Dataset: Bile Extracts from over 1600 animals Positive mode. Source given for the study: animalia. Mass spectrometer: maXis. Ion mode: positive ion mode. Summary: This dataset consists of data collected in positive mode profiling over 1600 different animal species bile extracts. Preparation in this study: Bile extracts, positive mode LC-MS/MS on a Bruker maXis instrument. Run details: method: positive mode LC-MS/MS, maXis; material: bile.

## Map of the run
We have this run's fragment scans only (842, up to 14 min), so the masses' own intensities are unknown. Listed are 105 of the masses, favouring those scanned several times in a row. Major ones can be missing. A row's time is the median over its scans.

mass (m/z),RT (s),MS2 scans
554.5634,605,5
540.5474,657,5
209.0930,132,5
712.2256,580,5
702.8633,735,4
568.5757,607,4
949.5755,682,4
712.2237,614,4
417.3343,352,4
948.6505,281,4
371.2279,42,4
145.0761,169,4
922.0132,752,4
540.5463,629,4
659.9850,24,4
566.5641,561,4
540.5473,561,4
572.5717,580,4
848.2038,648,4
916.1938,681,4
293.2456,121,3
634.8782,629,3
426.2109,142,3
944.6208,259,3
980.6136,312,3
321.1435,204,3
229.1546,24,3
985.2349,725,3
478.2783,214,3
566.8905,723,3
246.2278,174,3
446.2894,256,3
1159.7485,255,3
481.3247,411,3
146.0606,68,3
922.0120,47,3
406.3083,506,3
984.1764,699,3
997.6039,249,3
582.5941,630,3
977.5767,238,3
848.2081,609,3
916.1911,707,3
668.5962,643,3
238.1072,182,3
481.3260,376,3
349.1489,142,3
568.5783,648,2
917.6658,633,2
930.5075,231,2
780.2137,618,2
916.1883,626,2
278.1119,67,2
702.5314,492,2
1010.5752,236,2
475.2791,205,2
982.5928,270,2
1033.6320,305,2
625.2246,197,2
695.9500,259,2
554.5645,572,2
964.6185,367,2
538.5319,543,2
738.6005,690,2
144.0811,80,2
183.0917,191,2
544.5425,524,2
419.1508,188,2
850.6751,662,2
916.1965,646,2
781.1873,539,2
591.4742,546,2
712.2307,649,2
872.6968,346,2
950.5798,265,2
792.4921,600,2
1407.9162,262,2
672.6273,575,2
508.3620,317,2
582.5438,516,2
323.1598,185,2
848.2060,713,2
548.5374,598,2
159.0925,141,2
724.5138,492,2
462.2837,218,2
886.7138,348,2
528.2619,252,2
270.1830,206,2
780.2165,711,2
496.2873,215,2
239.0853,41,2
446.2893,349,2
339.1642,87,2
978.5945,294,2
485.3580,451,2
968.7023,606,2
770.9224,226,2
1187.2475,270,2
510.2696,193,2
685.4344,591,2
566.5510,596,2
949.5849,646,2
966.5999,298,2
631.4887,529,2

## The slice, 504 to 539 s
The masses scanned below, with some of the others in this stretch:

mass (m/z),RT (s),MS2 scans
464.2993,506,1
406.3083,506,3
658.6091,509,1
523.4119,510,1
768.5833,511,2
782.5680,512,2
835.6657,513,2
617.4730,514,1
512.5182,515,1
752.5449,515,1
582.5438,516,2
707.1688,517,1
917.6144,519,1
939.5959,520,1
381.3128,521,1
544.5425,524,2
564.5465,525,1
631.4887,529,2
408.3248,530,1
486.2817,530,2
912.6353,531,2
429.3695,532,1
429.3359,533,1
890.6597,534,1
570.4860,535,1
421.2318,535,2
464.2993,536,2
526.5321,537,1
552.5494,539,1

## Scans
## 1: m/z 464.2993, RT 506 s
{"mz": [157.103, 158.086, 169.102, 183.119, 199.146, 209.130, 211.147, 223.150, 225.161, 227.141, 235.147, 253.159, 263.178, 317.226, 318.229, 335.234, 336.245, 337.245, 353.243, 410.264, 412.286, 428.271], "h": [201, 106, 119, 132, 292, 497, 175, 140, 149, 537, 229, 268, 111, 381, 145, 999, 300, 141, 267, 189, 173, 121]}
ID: C26H42NO6+; most likely C26H41NO6 as [M+H]+. No structure assigned. (p = 0.90). Likely class: Steroids and steroid derivatives.
Fragment ions: 169.102 C13H13+ | 211.147 C16H19+ | 223.150 C17H19+ | 227.141 C16H19O+ | 235.147 C18H19+ | 253.159 C18H21O+ | 317.226 C24H29+ | 335.234 C24H31O+
Chance of each structure for C26H41NO6 [M+H]+: 7-oxo-glycodeoxycholate, CC(CCC(=O)NCC(=O)O)C1CCC2C3C(=O)CC4CC(O)CCC4(C)C3CC(O)C12C, p=49% | none of these, p=51%

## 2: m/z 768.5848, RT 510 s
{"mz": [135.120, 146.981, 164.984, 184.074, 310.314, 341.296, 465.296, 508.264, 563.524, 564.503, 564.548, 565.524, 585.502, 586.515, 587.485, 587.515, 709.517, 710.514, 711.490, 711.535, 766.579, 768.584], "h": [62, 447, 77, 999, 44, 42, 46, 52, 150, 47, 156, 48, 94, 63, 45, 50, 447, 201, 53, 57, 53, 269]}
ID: A weak lead: PC O-36:4, C44H83NO7P, [M]+. (p = 0.56).
Fragment ions: 465.296 C23H46O7P+ | 564.548 C40H70N+ | 565.524 C36H69O4+ | 709.517 C41H74O7P+ | 710.514 C40H73NO7P+ | 711.535 C41H76O7P+

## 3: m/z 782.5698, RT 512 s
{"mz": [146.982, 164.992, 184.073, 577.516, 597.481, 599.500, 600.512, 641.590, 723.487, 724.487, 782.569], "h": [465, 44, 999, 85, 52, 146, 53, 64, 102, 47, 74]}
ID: Ion formula probably C42H82NNaO8P+. (p = 0.64).
Fragment ions: 146.982 C2H5NaO4P+ | 164.992 C2H7NaO5P+ | 641.590 C41H78NaO3+ | 723.487 C39H73NaO8P+ | 782.569 C42H82NNaO8P+ precursor

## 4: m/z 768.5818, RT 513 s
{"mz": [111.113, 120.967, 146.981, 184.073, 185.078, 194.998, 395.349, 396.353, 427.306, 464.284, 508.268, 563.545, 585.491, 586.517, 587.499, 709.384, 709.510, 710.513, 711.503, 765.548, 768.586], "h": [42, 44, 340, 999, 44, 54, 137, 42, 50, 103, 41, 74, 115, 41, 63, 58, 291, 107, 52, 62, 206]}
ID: A weak lead: PC O-36:4, C44H82NO7P, [M+H]+. A better scan would help confirm this. (p = 0.57).
Fragment ions: 120.967 C2H2O4P+ | 184.073 C5H15NO4P+ | 395.349 C25H47O3+ | 585.491 C38H65O4+ | 586.517 C38H68NO3+ | 709.510 C41H74O7P+ | 768.586 C44H83NO7P+ precursor

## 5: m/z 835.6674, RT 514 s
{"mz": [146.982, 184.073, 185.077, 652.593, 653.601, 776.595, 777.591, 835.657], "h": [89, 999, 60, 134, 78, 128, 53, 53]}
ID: Composition C47H93N2NaO6P+; not identified further. (p = 0.95).
Fragment ions: 146.982 C2H5NaO4P+ | 776.595 C44H84NNaO6P+ | 777.591 C43H83N2NaO6P+ | 835.657 C47H93N2NaO6P+ precursor

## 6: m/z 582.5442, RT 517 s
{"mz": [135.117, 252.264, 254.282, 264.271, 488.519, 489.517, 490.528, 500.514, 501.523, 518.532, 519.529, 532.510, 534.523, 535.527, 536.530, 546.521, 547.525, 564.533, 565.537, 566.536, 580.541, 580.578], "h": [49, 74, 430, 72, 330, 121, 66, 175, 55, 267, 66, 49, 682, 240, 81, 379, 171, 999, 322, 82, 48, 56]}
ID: C36H72NO4+; most likely C36H71NO4 as [M+H]+. No structure assigned. (p = 0.97).
Fragment ions: 135.117 C10H15+ | 254.282 C17H36N+ | 488.519 C34H66N+ | 500.514 C35H66N+ | 518.532 C35H68NO+ | 532.510 C35H66NO2+ | 534.523 C35H68NO2+ | 546.521 C36H68NO2+ | 564.533 C36H70NO3+

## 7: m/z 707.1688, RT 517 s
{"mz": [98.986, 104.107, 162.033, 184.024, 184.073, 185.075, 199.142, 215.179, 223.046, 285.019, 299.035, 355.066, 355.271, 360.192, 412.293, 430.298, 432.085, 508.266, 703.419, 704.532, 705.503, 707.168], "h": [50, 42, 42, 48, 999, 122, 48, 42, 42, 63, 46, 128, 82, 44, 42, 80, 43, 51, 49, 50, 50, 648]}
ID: Likely siloxane background ion. A better scan would help confirm this. (p = 0.93)

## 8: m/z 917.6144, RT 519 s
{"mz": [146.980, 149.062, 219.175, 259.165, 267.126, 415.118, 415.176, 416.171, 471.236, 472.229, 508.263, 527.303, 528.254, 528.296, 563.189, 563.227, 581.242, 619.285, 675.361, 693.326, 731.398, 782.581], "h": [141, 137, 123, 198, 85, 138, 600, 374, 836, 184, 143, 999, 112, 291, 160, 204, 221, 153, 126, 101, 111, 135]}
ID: [M+H]+ of C56H84O10; best candidate, uncertain: CC(C)(C)c1cc(CCC(=O)OCC(CO)(COC(=O)CCc2cc(C(C)(C)C)c(O)c(C(C)(C)C)c2)COC(=O)CCc2cc(C(C)(C)C)c(O)c(C(C)(C)C)c2)cc(C(C)(C)C)c1O. A better scan would help confirm this. (p = 0.68).
Fragment ions: 219.175 C15H23O+ | 415.118 C25H19O6+ | 415.176 C23H27O7+ | 527.303 C31H43O7+ | 563.227 C32H35O9+ | 581.242 C32H37O10+ | 619.285 C36H43O9+
Chance of each structure for C56H84O10 [M+H]+: CC(C)(C)c1cc(CCC(=O)OCC(CO)(COC(=O)CCc2cc(C(C)(C)C)c(O)c(C(C)(C)C)c2)COC(=O)CCc2cc(C(C)(C)C)c(O)c(C(C)(C)C)c2)cc(C(C)(C)C)c1O, p=68% | none of these, p=32%

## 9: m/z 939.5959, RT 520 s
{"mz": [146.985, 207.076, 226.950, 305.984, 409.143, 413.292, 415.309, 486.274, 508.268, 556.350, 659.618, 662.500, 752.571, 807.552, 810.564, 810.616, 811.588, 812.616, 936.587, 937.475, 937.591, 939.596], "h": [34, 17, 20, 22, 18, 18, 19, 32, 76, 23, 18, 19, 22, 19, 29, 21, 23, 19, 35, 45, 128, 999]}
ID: Appears at about the same time as scan 8, and the two masses fit one molecule, C56H84O10, as [M+H]+ there and [M+Na]+ here. From this scan alone: Ion formula probably C49H89NaO13P+. A better scan would help confirm this. (p = 0.72).
Fragment ions: 146.985 C4H4O4P+ | 939.596 C49H89NaO13P+ precursor

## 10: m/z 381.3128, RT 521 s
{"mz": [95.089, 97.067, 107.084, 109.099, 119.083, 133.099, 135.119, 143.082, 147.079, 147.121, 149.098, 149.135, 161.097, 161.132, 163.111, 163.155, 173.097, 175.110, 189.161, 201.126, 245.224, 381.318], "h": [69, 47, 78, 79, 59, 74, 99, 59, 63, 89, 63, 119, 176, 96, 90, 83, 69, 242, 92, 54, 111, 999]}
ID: Ion formula probably C27H41O+.

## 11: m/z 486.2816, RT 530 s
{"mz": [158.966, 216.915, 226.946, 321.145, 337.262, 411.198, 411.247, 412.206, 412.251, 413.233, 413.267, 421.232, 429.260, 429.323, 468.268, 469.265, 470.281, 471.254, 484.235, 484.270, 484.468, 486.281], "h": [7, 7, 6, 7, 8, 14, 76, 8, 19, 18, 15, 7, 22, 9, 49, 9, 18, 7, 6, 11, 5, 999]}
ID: Ion formula probably C26H41NNaO6+. (p = 0.57).
Fragment ions: 411.247 C24H36NaO4+ | 412.206 C22H31NNaO5+ | 468.268 C26H39NNaO5+ | 486.281 C26H41NNaO6+ precursor

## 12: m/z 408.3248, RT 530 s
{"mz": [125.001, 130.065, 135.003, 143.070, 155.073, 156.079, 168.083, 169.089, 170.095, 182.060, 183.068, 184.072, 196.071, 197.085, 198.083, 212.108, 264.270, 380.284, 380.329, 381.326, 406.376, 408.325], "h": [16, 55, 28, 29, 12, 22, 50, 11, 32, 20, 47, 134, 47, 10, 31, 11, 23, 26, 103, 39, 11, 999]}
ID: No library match. Ranked ion formulas (unconfirmed): C21H47NO4P+, score 0.08. Losses from the precursor: CO to 380.329.

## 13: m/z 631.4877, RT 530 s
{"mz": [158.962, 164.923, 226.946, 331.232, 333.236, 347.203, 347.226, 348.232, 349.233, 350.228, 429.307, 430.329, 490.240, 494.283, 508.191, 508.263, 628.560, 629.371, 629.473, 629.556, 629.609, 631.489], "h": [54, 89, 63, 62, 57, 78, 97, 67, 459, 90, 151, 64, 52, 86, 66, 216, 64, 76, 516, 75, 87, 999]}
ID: Ion formula probably C39H67O6+. A better scan would help confirm this.

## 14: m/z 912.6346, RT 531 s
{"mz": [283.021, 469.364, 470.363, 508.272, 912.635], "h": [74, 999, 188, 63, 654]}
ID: Probably Hex2Cer 36:1;O2, C48H91NO13, as [M+Na]+. Another ion of the same compound would help confirm this. (p = 0.86)

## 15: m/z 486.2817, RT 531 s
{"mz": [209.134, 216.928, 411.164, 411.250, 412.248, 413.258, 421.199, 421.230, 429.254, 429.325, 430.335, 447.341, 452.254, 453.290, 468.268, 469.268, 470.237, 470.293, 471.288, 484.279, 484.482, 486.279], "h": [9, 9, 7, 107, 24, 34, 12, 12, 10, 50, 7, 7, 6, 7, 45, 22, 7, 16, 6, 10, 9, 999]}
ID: C26H41NNaO6+; most likely C26H41NO6 as [M+Na]+. No structure assigned. (p = 0.87). Likely class: Steroids and steroid derivatives. Another ion of the same compound would help confirm this.
Fragment ions: 411.250 C24H36NaO4+ | 468.268 C26H39NNaO5+ | 486.279 C26H41NNaO6+ precursor

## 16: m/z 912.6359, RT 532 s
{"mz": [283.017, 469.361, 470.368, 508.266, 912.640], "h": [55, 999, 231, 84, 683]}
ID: [M+Na]+ of Hex2Cer 36:1;O2, C48H91NO13. Another ion of the same compound would help confirm this. (p = 0.92).
Fragment ions: 469.361 C29H50NaO3+ | 912.640 C48H91NNaO13+ precursor

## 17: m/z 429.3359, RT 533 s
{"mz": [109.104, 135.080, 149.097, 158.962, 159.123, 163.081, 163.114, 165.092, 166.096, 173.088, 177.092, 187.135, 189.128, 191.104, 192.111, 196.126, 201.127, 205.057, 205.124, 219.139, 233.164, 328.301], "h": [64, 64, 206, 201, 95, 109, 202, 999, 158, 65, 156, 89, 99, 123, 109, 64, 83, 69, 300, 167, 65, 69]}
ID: Ion formula probably C28H45O3+. (p = 0.80).
Fragment ions: 135.080 C9H11O+ | 149.097 C10H13O+ | 165.092 C10H13O2+ | 177.092 C11H13O2+ | 187.135 C10H19O3+ | 189.128 C13H17O+ | 201.127 C14H17O+ | 205.124 C13H17O2+ | 219.139 C14H19O2+

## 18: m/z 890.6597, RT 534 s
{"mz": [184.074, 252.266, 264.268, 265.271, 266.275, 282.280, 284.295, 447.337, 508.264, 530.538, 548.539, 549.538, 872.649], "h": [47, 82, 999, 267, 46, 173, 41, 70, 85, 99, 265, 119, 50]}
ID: Comes out with scan 14, and the two masses fit one molecule, C48H91NO13, as [M+Na]+ there and [M+H]+ here. The ion is then C48H92NO13+.
Fragment ions: 264.268 C18H34N+ | 282.280 C18H36NO+ | 284.295 C18H38NO+ | 548.539 C36H70NO2+ | 872.649 C48H90NO12+

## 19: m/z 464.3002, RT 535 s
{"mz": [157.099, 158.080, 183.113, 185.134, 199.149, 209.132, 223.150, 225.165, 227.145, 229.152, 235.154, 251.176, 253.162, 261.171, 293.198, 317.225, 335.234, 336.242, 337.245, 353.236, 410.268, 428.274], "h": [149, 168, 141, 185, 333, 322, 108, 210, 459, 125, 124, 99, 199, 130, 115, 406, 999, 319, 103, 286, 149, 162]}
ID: C26H42NO6+; most likely C26H41NO6 as [M+H]+. No structure assigned. (p = 0.86).
Fragment ions: 158.080 C7H12NO3+ | 185.134 C14H17+ | 199.149 C15H19+ | 209.132 C16H17+ | 225.165 C17H21+ | 235.154 C11H23O5+ | 253.162 C11H25O6+ | 261.171 C13H25O5+ | 317.225 C24H29+ | 335.234 C24H31O+ | 410.268 C26H36NO3+
Chance of each structure for C26H41NO6 [M+H]+: 7-oxo-glycodeoxycholate, CC(CCC(=O)NCC(=O)O)C1CCC2C3C(=O)CC4CC(O)CCC4(C)C3CC(O)C12C, p=49% | none of these, p=51%

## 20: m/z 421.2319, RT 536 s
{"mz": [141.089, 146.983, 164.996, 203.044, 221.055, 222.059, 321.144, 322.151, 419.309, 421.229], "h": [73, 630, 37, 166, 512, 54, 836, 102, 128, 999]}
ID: C18H39NaO7P+; most likely C18H39O7P as [M+Na]+. No structure assigned. (p = 0.97). Likely class: Organic phosphoric acids and derivatives.
Fragment ions: 321.144 C12H27NaO6P+ | 421.229 C18H39NaO7P+ precursor
Chance of each structure for C18H39O7P [M+Na]+: Tri(butoxyethyl)phosphate, CCCCOCCOP(=O)(OCCOCCCC)OCCOCCCC, p=17% | none of these, p=83%

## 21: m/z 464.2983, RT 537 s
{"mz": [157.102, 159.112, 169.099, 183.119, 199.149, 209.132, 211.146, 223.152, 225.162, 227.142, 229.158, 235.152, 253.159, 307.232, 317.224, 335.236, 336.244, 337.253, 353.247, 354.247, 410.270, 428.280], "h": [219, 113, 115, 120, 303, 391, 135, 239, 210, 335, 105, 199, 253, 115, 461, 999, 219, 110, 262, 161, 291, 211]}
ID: C26H42NO6+; most likely C26H41NO6 as [M+H]+. No structure assigned. (p = 0.90).
Fragment ions: 157.102 C12H13+ | 199.149 C15H19+ | 209.132 C16H17+ | 211.146 C16H19+ | 223.152 C10H23O5+ | 225.162 C17H21+ | 227.142 C16H19O+ | 229.158 C16H21O+ | 235.152 C11H23O5+ | 253.159 C18H21O+ | 317.224 C24H29+ | 335.236 C24H31O+ | 337.253 C24H33O+ | 353.247 C24H33O2+ | 410.270 C26H36NO3+ | 428.280 C26H38NO4+
Chance of each structure for C26H41NO6 [M+H]+: 7-oxo-glycodeoxycholate, CC(CCC(=O)NCC(=O)O)C1CCC2C3C(=O)CC4CC(O)CCC4(C)C3CC(O)C12C, p=49% | none of these, p=51%

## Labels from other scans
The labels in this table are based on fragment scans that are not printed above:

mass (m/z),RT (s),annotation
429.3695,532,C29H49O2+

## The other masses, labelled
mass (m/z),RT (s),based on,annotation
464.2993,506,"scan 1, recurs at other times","probably C26H41NO6 [M+H]+ (perhaps background, or a peak's tail)"
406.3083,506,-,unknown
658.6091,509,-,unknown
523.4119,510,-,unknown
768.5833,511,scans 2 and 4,"tentatively PC O-36:4, C44H83NO7P [M]+"
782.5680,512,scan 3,tentatively C42H82NNaO8P+
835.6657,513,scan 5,C47H93N2NaO6P+
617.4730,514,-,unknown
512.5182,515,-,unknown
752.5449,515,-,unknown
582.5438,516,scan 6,probably C36H71NO4 [M+H]+
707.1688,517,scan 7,probably a siloxane background ion
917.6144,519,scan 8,"tentatively CC(C)(C)c1cc(CCC(=O)OCC(CO)(COC(=O)CCc2cc(C(C)(C)C)c(O)c(C(C)(C)C)c2)COC(=O)CCc2cc(C(C)(C)C)c(O)c(C(C)(C)C)c2)cc(C(C)(C)C)c1O, C56H84O10 [M+H]+, usually a lab contaminant"
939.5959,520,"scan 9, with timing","tentatively C49H89NaO13P+, though it may just be [M+Na]+ of the molecule that gives 917.6144 (C56H84O10), usually a lab contaminant"
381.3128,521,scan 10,tentatively C27H41O+
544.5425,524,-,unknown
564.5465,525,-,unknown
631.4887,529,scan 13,tentatively C39H67O6+
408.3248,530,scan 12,unknown
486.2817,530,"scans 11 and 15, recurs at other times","probably C26H41NO6 [M+Na]+ (perhaps background, or a peak's tail)"
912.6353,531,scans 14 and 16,"likely Hex2Cer 36:1;O2, C48H91NO13 [M+Na]+"
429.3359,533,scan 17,tentatively C28H45O3+
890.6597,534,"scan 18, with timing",probably [M+H]+ of the molecule that gives 912.6353 (likely Hex2Cer 36:1;O2)
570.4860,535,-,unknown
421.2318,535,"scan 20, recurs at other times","probably C18H39O7P [M+Na]+ (perhaps background, or a peak's tail)"
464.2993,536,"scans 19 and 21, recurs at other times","probably C26H41NO6 [M+H]+ (perhaps background, or a peak's tail)"
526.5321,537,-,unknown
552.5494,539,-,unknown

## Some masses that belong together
- At 531 s, 2 masses probably come from one molecule, likely Hex2Cer 36:1;O2 (C48H91NO13): 912.6353 [M+Na]+ and 890.6597 [M+H]+.